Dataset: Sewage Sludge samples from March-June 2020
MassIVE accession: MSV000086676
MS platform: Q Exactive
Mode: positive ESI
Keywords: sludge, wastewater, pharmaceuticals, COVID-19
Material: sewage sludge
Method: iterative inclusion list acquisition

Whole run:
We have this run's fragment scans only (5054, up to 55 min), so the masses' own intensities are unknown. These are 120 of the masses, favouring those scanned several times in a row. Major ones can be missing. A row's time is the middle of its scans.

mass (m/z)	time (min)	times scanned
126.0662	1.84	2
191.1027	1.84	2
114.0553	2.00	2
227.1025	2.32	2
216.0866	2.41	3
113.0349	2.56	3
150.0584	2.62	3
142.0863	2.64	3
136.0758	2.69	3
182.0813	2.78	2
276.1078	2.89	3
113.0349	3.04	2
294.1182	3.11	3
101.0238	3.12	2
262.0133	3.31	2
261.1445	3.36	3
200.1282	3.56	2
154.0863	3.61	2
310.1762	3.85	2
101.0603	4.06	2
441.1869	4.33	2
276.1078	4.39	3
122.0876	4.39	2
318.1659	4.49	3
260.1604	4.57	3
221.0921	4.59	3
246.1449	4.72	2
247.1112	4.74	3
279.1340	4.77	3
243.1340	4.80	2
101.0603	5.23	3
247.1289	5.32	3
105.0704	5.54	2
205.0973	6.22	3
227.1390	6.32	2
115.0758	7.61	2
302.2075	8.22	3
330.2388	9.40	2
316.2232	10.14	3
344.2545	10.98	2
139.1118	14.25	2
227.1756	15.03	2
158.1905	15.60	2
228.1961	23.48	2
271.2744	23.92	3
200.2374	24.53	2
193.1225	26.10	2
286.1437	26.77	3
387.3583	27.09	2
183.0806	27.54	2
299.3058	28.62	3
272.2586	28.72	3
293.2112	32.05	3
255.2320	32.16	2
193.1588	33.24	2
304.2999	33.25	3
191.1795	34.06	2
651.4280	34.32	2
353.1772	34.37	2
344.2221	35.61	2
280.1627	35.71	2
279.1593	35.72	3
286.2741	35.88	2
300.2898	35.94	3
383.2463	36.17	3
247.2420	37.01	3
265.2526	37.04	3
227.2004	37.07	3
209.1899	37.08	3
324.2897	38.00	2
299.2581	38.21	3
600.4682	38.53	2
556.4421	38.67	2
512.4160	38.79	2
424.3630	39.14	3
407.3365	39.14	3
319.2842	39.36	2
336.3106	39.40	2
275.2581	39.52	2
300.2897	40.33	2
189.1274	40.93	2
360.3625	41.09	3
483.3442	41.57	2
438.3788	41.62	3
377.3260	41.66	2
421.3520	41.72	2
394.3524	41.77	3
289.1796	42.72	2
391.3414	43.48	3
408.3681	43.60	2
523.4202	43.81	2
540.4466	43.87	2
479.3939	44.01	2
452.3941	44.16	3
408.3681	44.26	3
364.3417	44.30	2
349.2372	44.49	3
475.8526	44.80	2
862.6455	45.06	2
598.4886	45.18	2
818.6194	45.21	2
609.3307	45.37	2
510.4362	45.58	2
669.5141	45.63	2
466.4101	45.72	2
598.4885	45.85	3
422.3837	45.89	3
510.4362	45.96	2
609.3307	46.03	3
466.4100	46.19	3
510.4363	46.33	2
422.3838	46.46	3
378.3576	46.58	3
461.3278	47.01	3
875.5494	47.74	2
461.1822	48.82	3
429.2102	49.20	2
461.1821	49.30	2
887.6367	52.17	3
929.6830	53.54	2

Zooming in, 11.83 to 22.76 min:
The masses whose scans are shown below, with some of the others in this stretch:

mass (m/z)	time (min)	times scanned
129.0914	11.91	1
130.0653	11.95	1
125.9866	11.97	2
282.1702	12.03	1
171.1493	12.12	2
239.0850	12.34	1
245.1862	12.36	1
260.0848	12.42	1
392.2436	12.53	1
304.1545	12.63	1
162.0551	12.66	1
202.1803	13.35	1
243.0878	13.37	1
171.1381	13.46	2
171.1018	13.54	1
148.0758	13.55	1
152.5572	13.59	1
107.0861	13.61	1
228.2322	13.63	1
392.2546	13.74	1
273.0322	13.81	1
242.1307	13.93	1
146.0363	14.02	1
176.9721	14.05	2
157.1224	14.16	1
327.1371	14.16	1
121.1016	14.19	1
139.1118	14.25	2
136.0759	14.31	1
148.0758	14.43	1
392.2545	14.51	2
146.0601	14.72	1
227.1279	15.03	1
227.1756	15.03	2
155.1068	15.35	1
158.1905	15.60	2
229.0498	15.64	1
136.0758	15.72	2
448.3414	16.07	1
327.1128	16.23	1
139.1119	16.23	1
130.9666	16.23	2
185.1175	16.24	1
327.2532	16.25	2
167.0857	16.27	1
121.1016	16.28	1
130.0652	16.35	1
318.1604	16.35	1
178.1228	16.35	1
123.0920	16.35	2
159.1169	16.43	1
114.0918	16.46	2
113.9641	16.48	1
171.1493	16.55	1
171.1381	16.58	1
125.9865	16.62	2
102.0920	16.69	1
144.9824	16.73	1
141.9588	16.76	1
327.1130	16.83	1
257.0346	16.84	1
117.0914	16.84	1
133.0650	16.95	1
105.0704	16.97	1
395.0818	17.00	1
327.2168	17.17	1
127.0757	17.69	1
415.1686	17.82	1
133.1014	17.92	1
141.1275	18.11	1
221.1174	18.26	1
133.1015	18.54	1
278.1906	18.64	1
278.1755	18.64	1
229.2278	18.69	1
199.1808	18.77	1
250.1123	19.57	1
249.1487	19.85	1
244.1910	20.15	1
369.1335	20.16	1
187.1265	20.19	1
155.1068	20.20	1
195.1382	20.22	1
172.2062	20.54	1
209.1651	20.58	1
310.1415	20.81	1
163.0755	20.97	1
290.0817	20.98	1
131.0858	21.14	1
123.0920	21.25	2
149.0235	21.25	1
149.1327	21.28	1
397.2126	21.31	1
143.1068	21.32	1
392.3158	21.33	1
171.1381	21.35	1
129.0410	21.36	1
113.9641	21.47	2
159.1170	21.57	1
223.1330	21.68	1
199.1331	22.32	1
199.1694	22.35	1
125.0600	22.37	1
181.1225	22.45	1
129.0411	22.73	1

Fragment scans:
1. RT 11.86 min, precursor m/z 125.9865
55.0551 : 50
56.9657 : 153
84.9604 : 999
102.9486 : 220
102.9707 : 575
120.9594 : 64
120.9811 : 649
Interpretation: Reads as inorganic or metal-containing ion. Confidence 0.80.

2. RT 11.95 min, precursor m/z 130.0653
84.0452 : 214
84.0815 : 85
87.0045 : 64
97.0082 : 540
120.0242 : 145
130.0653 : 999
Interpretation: The ion is C9H8N+. A better scan would help confirm this.

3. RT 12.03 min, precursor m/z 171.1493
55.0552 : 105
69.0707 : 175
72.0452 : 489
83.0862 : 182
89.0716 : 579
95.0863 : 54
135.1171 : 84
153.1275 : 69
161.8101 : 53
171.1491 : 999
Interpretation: Tentatively 3-Cyclohexyl-1,1-dimethylurea, CN(C)C(=O)NC1CCCCC1 (C9H18N2O, [M+H]+). Confidence 0.60.
Structure candidates for C9H18N2O [M+H]+, most likely first: 3-Cyclohexyl-1,1-dimethylurea, CN(C)C(=O)NC1CCCCC1 (0.60); not listed (0.40)
Annotated peaks: 55.0552 C4H7+; 69.0707 C5H9+; 72.0452 C3H6NO+ (C6H13N lost); 83.0862 C6H11+ (C3H8N2O lost); 89.0716 C3H9N2O+ (C6H10 lost); 95.0863 C7H11+ (C2H8N2O lost); 171.1491 C9H19N2O+ (precursor)

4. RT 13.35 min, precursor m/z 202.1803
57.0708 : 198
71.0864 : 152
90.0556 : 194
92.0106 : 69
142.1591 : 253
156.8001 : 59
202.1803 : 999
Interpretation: C11H24NO2+; most likely C11H23NO2 as [M+H]+. No structure assigned. Confidence 0.98. Likely class: Carboxylic acids and derivatives.
Annotated peaks: 57.0708 C4H9+; 71.0864 C5H11+; 90.0556 C3H8NO2+; 142.1591 C9H20N+ (C2H4O2 lost); 202.1803 C11H24NO2+ (precursor)

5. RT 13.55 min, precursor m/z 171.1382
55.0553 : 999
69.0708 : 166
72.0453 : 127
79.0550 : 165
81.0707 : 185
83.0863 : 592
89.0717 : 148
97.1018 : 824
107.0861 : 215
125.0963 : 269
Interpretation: The ion is C10H19O2+. Confidence 1.00.
Annotated peaks: 55.0553 C4H7+; 69.0708 C5H9+; 79.0550 C6H7+; 81.0707 C6H9+ (C4H10O2 lost); 83.0863 C6H11+ (C4H8O2 lost); 97.1018 C7H13+ (C3H6O2 lost); 107.0861 C8H11+; 125.0963 C8H13O+ (C2H6O lost)

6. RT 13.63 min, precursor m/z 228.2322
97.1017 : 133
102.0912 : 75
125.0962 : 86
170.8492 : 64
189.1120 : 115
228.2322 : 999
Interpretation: C14H30NO+; most likely C14H29NO as [M+H]+. No structure assigned. Confidence 0.81.
Structure candidates for C14H29NO [M+H]+, most likely first: Tetradecanamide, CCCCCCCCCCCCCC(N)=O (0.44); CC(=O)NCCCCCCCCCC(C)C (in silico) (0.04); not listed (0.52)
Annotated peaks: 97.1017 C7H13+; 102.0912 C5H12NO+; 125.0962 C8H13O+; 228.2322 C14H30NO+ (precursor)

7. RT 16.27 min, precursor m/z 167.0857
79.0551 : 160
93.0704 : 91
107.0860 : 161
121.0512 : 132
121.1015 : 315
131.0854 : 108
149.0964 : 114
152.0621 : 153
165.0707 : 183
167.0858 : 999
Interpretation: The ion is C13H11+. A better scan would help confirm this.

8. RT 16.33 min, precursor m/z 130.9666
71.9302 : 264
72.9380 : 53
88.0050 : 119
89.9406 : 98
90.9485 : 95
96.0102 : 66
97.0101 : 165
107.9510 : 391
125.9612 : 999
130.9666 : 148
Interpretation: Reads as inorganic or metal-containing ion. Confidence 0.80.

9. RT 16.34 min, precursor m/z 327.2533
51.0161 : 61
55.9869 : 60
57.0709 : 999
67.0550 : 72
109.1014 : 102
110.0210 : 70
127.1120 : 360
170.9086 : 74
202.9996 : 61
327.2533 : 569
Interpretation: Ion formula probably C19H35O4+.
Annotated peaks: 57.0709 C4H9+; 67.0550 C5H7+; 109.1014 C8H13+; 127.1120 C8H15O+; 327.2533 C19H35O4+ (precursor)

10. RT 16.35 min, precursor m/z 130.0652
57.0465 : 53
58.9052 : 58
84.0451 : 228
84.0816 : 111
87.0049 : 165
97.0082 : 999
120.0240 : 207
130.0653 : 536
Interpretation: Ion formula probably C9H8N+. Possibly formed in the source. Much of the strong signal is not assigned to this ion.

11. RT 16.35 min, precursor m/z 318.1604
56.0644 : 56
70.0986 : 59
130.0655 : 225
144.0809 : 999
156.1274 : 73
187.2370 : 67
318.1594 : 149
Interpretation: The ion is C20H20N3O+. Confidence 0.93.
Annotated peaks: 130.0655 C9H8N+; 144.0809 C10H10N+; 318.1594 C20H20N3O+ (precursor)

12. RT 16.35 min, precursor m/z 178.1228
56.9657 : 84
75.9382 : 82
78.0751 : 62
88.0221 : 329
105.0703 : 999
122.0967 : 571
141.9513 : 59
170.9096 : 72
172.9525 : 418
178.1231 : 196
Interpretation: Fragments with one fitting formula: 122.0967 C8H12N+, 105.0703 C8H9+. Formula: undetermined. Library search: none.

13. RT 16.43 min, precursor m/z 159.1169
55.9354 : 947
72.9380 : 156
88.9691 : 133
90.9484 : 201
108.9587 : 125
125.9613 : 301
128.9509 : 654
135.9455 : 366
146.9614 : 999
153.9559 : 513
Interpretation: Reads as inorganic or metal-containing ion. Confidence 0.80.

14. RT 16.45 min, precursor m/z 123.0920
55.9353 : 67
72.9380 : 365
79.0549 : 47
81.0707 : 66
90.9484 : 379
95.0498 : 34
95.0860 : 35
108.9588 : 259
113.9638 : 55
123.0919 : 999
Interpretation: Ion formula probably C7H11N2+. The call may need more than this one scan. Much of the strong signal is not assigned to this ion.

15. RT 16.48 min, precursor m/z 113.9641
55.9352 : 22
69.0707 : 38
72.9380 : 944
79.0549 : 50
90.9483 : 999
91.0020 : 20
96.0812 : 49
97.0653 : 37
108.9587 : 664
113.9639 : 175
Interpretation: Reads as iron adduct ion (FeC2H4NO+). Confidence 0.97.

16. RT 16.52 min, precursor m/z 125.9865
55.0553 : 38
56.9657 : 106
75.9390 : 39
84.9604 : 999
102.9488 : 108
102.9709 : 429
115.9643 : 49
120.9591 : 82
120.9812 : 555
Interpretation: Reads as inorganic or metal-containing ion. Confidence 0.80.

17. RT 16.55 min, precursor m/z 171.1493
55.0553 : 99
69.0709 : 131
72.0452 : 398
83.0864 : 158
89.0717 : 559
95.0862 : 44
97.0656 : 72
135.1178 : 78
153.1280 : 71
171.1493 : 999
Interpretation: Tentatively 3-Cyclohexyl-1,1-dimethylurea, CN(C)C(=O)NC1CCCCC1 (C9H18N2O, [M+H]+). Confidence 0.60.
Structure candidates for C9H18N2O [M+H]+, most likely first: 3-Cyclohexyl-1,1-dimethylurea, CN(C)C(=O)NC1CCCCC1 (0.60); not listed (0.40)
Annotated peaks: 55.0553 C4H7+; 69.0709 C5H9+; 72.0452 C3H6NO+ (C6H13N lost); 83.0864 C6H11+ (C3H8N2O lost); 89.0717 C3H9N2O+ (C6H10 lost); 95.0862 C7H11+ (C2H8N2O lost); 97.0656 C6H9O+ (C3H10N2 lost); 171.1493 C9H19N2O+ (precursor)

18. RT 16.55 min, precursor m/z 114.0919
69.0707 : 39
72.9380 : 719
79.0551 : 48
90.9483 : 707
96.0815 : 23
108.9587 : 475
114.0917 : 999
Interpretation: Ion formula probably C6H12NO+. Much of the strong signal is not assigned to this ion.

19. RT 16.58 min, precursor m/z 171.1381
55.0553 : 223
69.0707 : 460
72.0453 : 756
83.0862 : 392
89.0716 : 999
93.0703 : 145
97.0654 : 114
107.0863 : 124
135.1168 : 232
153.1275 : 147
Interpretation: C10H19O2+; most likely C10H18O2 as [M+H]+. No structure assigned. Confidence 0.99.
Structure candidates for C10H18O2 [M+H]+, most likely first: 3-hexenyl butyrate, CCC=CCCOC(=O)CCC (0.24); delta-Decalactone, CCCCCC1CCCC(=O)O1 (0.10); Citronellic acid, CC(C)=CCCC(C)CC(=O)O (0.06); 3Z-Hexenyl isobutyrate, CCC=CCCOC(=O)C(C)C (0.04); not listed (0.56)
Annotated peaks: 55.0553 C4H7+; 69.0707 C5H9+; 83.0862 C6H11+ (C4H8O2 lost); 93.0703 C7H9+; 97.0654 C6H9O+ (C4H10O lost); 107.0863 C8H11+; 135.1168 C10H15+ (2 H2O lost); 153.1275 C10H17O+ (H2O lost)

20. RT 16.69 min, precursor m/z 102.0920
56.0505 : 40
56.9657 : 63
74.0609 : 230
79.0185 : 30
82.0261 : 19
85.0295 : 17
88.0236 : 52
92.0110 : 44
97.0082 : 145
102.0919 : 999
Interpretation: The ion is C5H12NO+.

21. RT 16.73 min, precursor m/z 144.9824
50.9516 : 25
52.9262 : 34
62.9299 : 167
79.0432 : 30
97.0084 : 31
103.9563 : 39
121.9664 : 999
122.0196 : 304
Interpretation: Reads as inorganic or metal-containing ion. Confidence 0.80.

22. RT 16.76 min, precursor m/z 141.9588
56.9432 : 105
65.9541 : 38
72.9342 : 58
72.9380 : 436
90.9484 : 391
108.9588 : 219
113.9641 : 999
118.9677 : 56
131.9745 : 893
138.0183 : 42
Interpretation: Reads as inorganic or metal-containing ion. Confidence 0.80.

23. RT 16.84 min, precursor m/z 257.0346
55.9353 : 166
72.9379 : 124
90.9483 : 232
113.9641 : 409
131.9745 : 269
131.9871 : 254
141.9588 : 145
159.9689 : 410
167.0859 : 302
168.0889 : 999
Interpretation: Reads as inorganic or metal-containing ion. Confidence 0.80.

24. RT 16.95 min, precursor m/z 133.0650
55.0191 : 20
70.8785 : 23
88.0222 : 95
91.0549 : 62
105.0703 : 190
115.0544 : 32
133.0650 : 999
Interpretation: The ion is C9H9O+. Confidence 1.00.
Annotated peaks: 91.0549 C7H7+ (C2H2O lost); 105.0703 C8H9+ (CO lost); 115.0544 C9H7+ (H2O lost); 133.0650 C9H9O+ (precursor)

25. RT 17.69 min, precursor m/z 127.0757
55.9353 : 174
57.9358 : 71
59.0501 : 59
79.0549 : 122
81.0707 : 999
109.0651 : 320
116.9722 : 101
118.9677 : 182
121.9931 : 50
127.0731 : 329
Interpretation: C7H11O2+; most likely C7H10O2 as [M+H]+. No structure assigned. Confidence 0.98.
Structure candidates for C7H10O2 [M+H]+, most likely first: 1-Cyclohexene-1-carboxylic acid, O=C(O)C1=CCCCC1 (0.09); 2,4-dimethyl-2,3-dihydropyran-6-one, CC1=CC(=O)OC(C)C1 (0.04); not listed (0.87)
Annotated peaks: 59.0501 C3H7O+ (C4H4O lost); 79.0549 C6H7+ (CH4O2 lost); 81.0707 C6H9+ (CH2O2 lost); 109.0651 C7H9O+ (H2O lost)

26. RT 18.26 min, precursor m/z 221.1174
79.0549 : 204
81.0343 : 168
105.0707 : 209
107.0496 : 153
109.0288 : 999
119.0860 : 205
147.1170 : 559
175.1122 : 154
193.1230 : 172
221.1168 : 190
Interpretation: The ion is C13H17O3+. Confidence 1.00.
Annotated peaks: 79.0549 C6H7+; 81.0343 C5H5O+; 105.0707 C8H9+; 107.0496 C7H7O+; 109.0288 C6H5O2+; 119.0860 C9H11+; 147.1170 C11H15+ (C2H2O3 lost); 175.1122 C12H15O+ (CH2O2 lost); 193.1230 C12H17O2+ (CO lost); 221.1168 C13H17O3+ (precursor)

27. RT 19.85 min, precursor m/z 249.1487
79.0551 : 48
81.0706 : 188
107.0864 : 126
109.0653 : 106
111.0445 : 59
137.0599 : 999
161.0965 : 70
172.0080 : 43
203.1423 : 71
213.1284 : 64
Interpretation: The ion is C15H21O3+. Confidence 1.00.
Annotated peaks: 79.0551 C6H7+; 81.0706 C6H9+; 107.0864 C8H11+; 109.0653 C7H9O+; 111.0445 C6H7O2+; 137.0599 C8H9O2+; 161.0965 C11H13O+ (C4H8O2 lost); 213.1284 C15H17O+ (2 H2O lost)

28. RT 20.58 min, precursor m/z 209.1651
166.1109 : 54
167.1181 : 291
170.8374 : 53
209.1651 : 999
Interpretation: C12H21N2O+; most likely C12H20N2O as [M+H]+. No structure assigned. Confidence 0.90.
Annotated peaks: 166.1109 C9H14N2O+•; 167.1181 C9H15N2O+ (C3H6 lost); 209.1651 C12H21N2O+ (precursor)

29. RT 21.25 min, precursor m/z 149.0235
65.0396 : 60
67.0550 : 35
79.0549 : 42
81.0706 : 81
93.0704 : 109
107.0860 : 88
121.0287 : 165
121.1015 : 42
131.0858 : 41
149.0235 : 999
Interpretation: The ion is C8H5O3+.

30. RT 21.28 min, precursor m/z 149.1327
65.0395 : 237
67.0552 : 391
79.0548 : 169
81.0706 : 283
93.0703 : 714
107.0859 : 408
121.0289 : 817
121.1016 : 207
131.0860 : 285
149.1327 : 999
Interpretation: The ion is C11H17+. Confidence 1.00.
Annotated peaks: 65.0395 C5H5+ (C6H12 lost); 67.0552 C5H7+ (C6H10 lost); 79.0548 C6H7+ (C5H10 lost); 81.0706 C6H9+ (C5H8 lost); 93.0703 C7H9+ (C4H8 lost); 107.0859 C8H11+ (C3H6 lost); 121.1016 C9H13+ (C2H4 lost); 149.1327 C11H17+ (precursor)

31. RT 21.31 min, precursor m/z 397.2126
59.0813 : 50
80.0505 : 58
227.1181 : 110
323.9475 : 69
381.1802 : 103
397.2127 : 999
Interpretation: Ion formula probably C23H29N2O4+. A better scan would help confirm this.

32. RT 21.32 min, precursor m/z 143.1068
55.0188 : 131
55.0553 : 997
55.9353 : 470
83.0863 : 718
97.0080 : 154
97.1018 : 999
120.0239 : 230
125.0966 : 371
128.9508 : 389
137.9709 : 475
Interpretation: Tentatively gamma-Octanolactone, CCCCC1CCC(=O)O1 (C8H14O2, [M+H]+). Confidence 0.51. Likely class: Lactones.
Structure candidates for C8H14O2 [M+H]+, most likely first: gamma-Octanolactone, CCCCC1CCC(=O)O1 (0.51); CCCC1CCCC(=O)O1 (0.17); not listed (0.32)
Annotated peaks: 55.0188 C3H3O+ (C5H12O lost); 55.0553 C4H7+ (C4H8O2 lost); 83.0863 C6H11+ (C2H4O2 lost); 97.1018 C7H13+ (CH2O2 lost); 125.0966 C8H13O+ (H2O lost)

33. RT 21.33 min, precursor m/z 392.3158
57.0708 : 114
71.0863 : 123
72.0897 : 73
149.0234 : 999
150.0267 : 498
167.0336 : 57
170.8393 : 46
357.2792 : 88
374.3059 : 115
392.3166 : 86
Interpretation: Ion formula probably C24H42NO3+. The call may need more than this one scan. Confidence 0.64.
Structure candidates for C24H41NO3 [M+H]+, most likely first: CC(CCC(N)=O)C1CCC2C3C(O)CC4CC(O)CCC4(C)C3CCC12C (0.08); CC(CCC(N)=O)C1CCC2C3CC(O)C4CC(O)CCC4(C)C3CCC12C (in silico) (0.06); CC(CCC(N)=O)C1CCC2C3CCC4CC(O)CCC4(C)C3CC(O)C12C (0.04); not listed (0.82)
Annotated peaks: 57.0708 C4H9+; 71.0863 C5H11+; 149.0234 C8H5O3+; 357.2792 C24H37O2+ (H2O + NH3 lost); 374.3059 C24H40NO2+ (H2O lost); 392.3166 C24H42NO3+ (precursor)

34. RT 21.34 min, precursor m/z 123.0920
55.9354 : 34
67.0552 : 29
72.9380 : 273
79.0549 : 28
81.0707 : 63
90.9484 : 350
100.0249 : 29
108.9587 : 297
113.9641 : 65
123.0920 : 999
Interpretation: Ion formula probably C7H11N2+. The call may need more than this one scan.

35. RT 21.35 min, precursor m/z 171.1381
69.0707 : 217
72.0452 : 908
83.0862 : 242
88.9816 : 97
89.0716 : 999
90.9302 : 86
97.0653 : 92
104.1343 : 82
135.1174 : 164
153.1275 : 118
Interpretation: C10H19O2+; most likely C10H18O2 as [M+H]+. No structure assigned.

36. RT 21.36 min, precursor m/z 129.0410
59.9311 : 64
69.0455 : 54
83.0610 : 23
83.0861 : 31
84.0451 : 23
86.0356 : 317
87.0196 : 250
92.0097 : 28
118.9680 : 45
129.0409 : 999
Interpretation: [M+H]+ of C3H4N4O2; a weak lead is Terbuthylazine-TP MT24 (LM1), Nc1nc(O)nc(O)n1 or something close to it. Confidence 0.61. Likely class: Triazines.
Structure candidates for C3H4N4O2 [M+H]+, most likely first: Terbuthylazine-TP MT24 (LM1), Nc1nc(O)nc(O)n1 (0.36); N=c1nc(O)ncn1O (in silico) (0.03); not listed (0.61)
Annotated peaks: 87.0196 C2H3N2O2+ (CH2N2 lost); 129.0409 C3H5N4O2+ (precursor)

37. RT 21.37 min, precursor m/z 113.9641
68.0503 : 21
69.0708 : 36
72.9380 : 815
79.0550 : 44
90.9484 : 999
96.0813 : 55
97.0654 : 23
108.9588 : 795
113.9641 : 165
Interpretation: Reads as iron adduct ion (FeC2H4NO+). Confidence 0.97.

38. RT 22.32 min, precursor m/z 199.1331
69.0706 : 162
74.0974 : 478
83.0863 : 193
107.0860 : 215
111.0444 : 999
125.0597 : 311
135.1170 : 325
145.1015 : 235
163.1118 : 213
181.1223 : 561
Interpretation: C11H19O3+; most likely C11H18O3 as [M+H]+. No structure assigned. Confidence 0.96.
Annotated peaks: 69.0706 C5H9+; 83.0863 C6H11+; 107.0860 C8H11+ (C3H8O3 lost); 111.0444 C6H7O2+ (C5H12O lost); 125.0597 C7H9O2+ (C4H10O lost); 135.1170 C10H15+ (CH2O2 + H2O lost); 145.1015 C11H13+ (3 H2O lost); 163.1118 C11H15O+ (2 H2O lost); 181.1223 C11H17O2+ (H2O lost)

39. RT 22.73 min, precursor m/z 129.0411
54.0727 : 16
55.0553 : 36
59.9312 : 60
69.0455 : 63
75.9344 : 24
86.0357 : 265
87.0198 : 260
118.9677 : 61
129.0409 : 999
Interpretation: [M+H]+ of C3H4N4O2; a weak lead is Terbuthylazine-TP MT24 (LM1), Nc1nc(O)nc(O)n1 or something close to it. Confidence 0.61. Likely class: Triazines.
Structure candidates for C3H4N4O2 [M+H]+, most likely first: Terbuthylazine-TP MT24 (LM1), Nc1nc(O)nc(O)n1 (0.36); N=c1nc(O)ncn1O (in silico) (0.03); not listed (0.61)
Annotated peaks: 87.0198 C2H3N2O2+ (CH2N2 lost); 129.0409 C3H5N4O2+ (precursor)

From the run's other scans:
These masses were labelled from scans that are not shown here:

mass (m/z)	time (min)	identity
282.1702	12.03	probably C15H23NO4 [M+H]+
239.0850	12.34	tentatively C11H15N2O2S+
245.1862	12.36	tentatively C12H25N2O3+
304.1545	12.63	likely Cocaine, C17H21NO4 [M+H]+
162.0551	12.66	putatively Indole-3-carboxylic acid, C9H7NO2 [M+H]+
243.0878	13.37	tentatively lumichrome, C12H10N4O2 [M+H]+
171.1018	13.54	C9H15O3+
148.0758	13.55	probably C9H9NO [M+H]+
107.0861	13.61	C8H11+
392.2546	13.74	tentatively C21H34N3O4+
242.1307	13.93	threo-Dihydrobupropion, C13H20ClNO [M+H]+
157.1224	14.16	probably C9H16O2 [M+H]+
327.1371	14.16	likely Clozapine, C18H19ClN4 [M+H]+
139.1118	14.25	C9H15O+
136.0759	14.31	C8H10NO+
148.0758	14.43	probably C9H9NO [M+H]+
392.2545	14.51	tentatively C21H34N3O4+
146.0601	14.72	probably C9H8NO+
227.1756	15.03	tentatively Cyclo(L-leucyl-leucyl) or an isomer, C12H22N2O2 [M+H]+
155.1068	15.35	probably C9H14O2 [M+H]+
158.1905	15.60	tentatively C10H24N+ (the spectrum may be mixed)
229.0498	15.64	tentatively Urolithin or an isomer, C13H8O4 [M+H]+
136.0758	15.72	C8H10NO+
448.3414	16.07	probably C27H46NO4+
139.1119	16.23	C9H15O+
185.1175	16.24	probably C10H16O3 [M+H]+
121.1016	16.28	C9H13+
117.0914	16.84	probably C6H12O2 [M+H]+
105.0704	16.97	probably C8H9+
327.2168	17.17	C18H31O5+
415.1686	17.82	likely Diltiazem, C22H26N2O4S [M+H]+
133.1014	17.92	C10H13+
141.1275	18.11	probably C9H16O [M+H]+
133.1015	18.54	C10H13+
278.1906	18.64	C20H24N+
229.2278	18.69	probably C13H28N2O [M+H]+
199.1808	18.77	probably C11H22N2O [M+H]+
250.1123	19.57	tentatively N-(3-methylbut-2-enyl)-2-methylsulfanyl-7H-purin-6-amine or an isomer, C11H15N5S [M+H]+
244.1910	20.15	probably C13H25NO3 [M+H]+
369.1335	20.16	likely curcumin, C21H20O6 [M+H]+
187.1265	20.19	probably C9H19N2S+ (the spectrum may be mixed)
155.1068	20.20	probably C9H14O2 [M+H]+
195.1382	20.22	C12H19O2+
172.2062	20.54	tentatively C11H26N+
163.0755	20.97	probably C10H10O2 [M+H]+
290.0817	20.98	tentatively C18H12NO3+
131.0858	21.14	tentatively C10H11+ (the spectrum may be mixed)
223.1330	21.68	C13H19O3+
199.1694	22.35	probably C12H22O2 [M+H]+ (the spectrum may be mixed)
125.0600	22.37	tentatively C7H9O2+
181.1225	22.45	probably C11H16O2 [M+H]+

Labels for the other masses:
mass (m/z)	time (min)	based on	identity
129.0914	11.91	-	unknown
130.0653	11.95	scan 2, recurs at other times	probably C9H8N+ (perhaps background, or a peak's tail)
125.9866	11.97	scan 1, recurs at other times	probably an inorganic or metal-containing ion (perhaps background, or a peak's tail)
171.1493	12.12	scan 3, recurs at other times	tentatively 3-Cyclohexyl-1,1-dimethylurea, C9H18N2O [M+H]+ (perhaps background, or a peak's tail)
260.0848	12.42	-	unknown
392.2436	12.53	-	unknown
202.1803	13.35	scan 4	probably C11H23NO2 [M+H]+
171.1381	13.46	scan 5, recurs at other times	C10H19O2+ (perhaps background, or a peak's tail)
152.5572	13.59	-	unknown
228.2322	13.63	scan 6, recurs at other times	probably C14H29NO [M+H]+ (perhaps background, or a peak's tail)
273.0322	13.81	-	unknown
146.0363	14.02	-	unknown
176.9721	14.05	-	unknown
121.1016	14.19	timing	probably [M+H-2H2O]+ of the molecule that gives 157.1224 (C9H16O2)
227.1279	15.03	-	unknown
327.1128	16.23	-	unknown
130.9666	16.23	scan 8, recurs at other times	probably an inorganic or metal-containing ion (perhaps background, or a peak's tail)
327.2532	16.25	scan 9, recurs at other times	tentatively C19H35O4+ (perhaps background, or a peak's tail)
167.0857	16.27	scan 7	probably C13H11+
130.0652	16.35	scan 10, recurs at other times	tentatively C9H8N+ (the spectrum may be mixed) (perhaps background, or a peak's tail)
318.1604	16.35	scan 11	C20H20N3O+
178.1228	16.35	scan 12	unknown
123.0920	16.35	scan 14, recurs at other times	tentatively C7H11N2+ (the spectrum may be mixed) (perhaps background, or a peak's tail)
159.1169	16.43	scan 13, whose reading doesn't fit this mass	unknown
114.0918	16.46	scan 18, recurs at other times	tentatively C6H12NO+ (the spectrum may be mixed) (perhaps background, or a peak's tail)
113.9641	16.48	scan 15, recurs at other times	probably an iron adduct ion (perhaps background, or a peak's tail)
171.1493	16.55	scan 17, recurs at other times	tentatively 3-Cyclohexyl-1,1-dimethylurea, C9H18N2O [M+H]+ (perhaps background, or a peak's tail)
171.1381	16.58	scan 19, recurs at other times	probably C10H18O2 [M+H]+ (perhaps background, or a peak's tail)
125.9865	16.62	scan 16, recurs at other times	probably an inorganic or metal-containing ion (perhaps background, or a peak's tail)
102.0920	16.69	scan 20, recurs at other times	probably C5H12NO+ (perhaps background, or a peak's tail)
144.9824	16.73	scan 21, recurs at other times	probably an inorganic or metal-containing ion (perhaps background, or a peak's tail)
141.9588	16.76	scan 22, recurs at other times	probably an inorganic or metal-containing ion (perhaps background, or a peak's tail)
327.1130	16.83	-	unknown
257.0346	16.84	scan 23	probably an inorganic or metal-containing ion
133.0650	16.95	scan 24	C9H9O+
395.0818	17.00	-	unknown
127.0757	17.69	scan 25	probably C7H10O2 [M+H]+
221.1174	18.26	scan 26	C13H17O3+
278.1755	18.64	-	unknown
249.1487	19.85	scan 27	C15H21O3+
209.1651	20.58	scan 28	probably C12H20N2O [M+H]+
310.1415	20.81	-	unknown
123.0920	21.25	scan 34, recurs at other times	tentatively C7H11N2+ (perhaps background, or a peak's tail)
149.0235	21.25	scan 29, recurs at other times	probably C8H5O3+ (perhaps background, or a peak's tail)
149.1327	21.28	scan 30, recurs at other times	C11H17+ (perhaps background, or a peak's tail)
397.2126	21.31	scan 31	tentatively C23H29N2O4+
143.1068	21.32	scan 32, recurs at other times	tentatively gamma-Octanolactone, C8H14O2 [M+H]+ (perhaps background, or a peak's tail)
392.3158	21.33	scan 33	tentatively C24H42NO3+
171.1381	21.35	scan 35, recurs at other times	probably C10H18O2 [M+H]+ (perhaps background, or a peak's tail)
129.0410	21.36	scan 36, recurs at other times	tentatively Terbuthylazine-TP MT24 (LM1) or an isomer, C3H4N4O2 [M+H]+ (perhaps background, or a peak's tail)
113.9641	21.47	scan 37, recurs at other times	probably an iron adduct ion (perhaps background, or a peak's tail)
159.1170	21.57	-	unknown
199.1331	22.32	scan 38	probably C11H18O3 [M+H]+
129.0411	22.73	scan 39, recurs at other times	tentatively Terbuthylazine-TP MT24 (LM1) or an isomer, C3H4N4O2 [M+H]+ (perhaps background, or a peak's tail)

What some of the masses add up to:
- At 14.16 min, 2 masses probably come from one molecule, C9H16O2: 157.1224 [M+H]+ and 121.1016 [M+H-2H2O]+.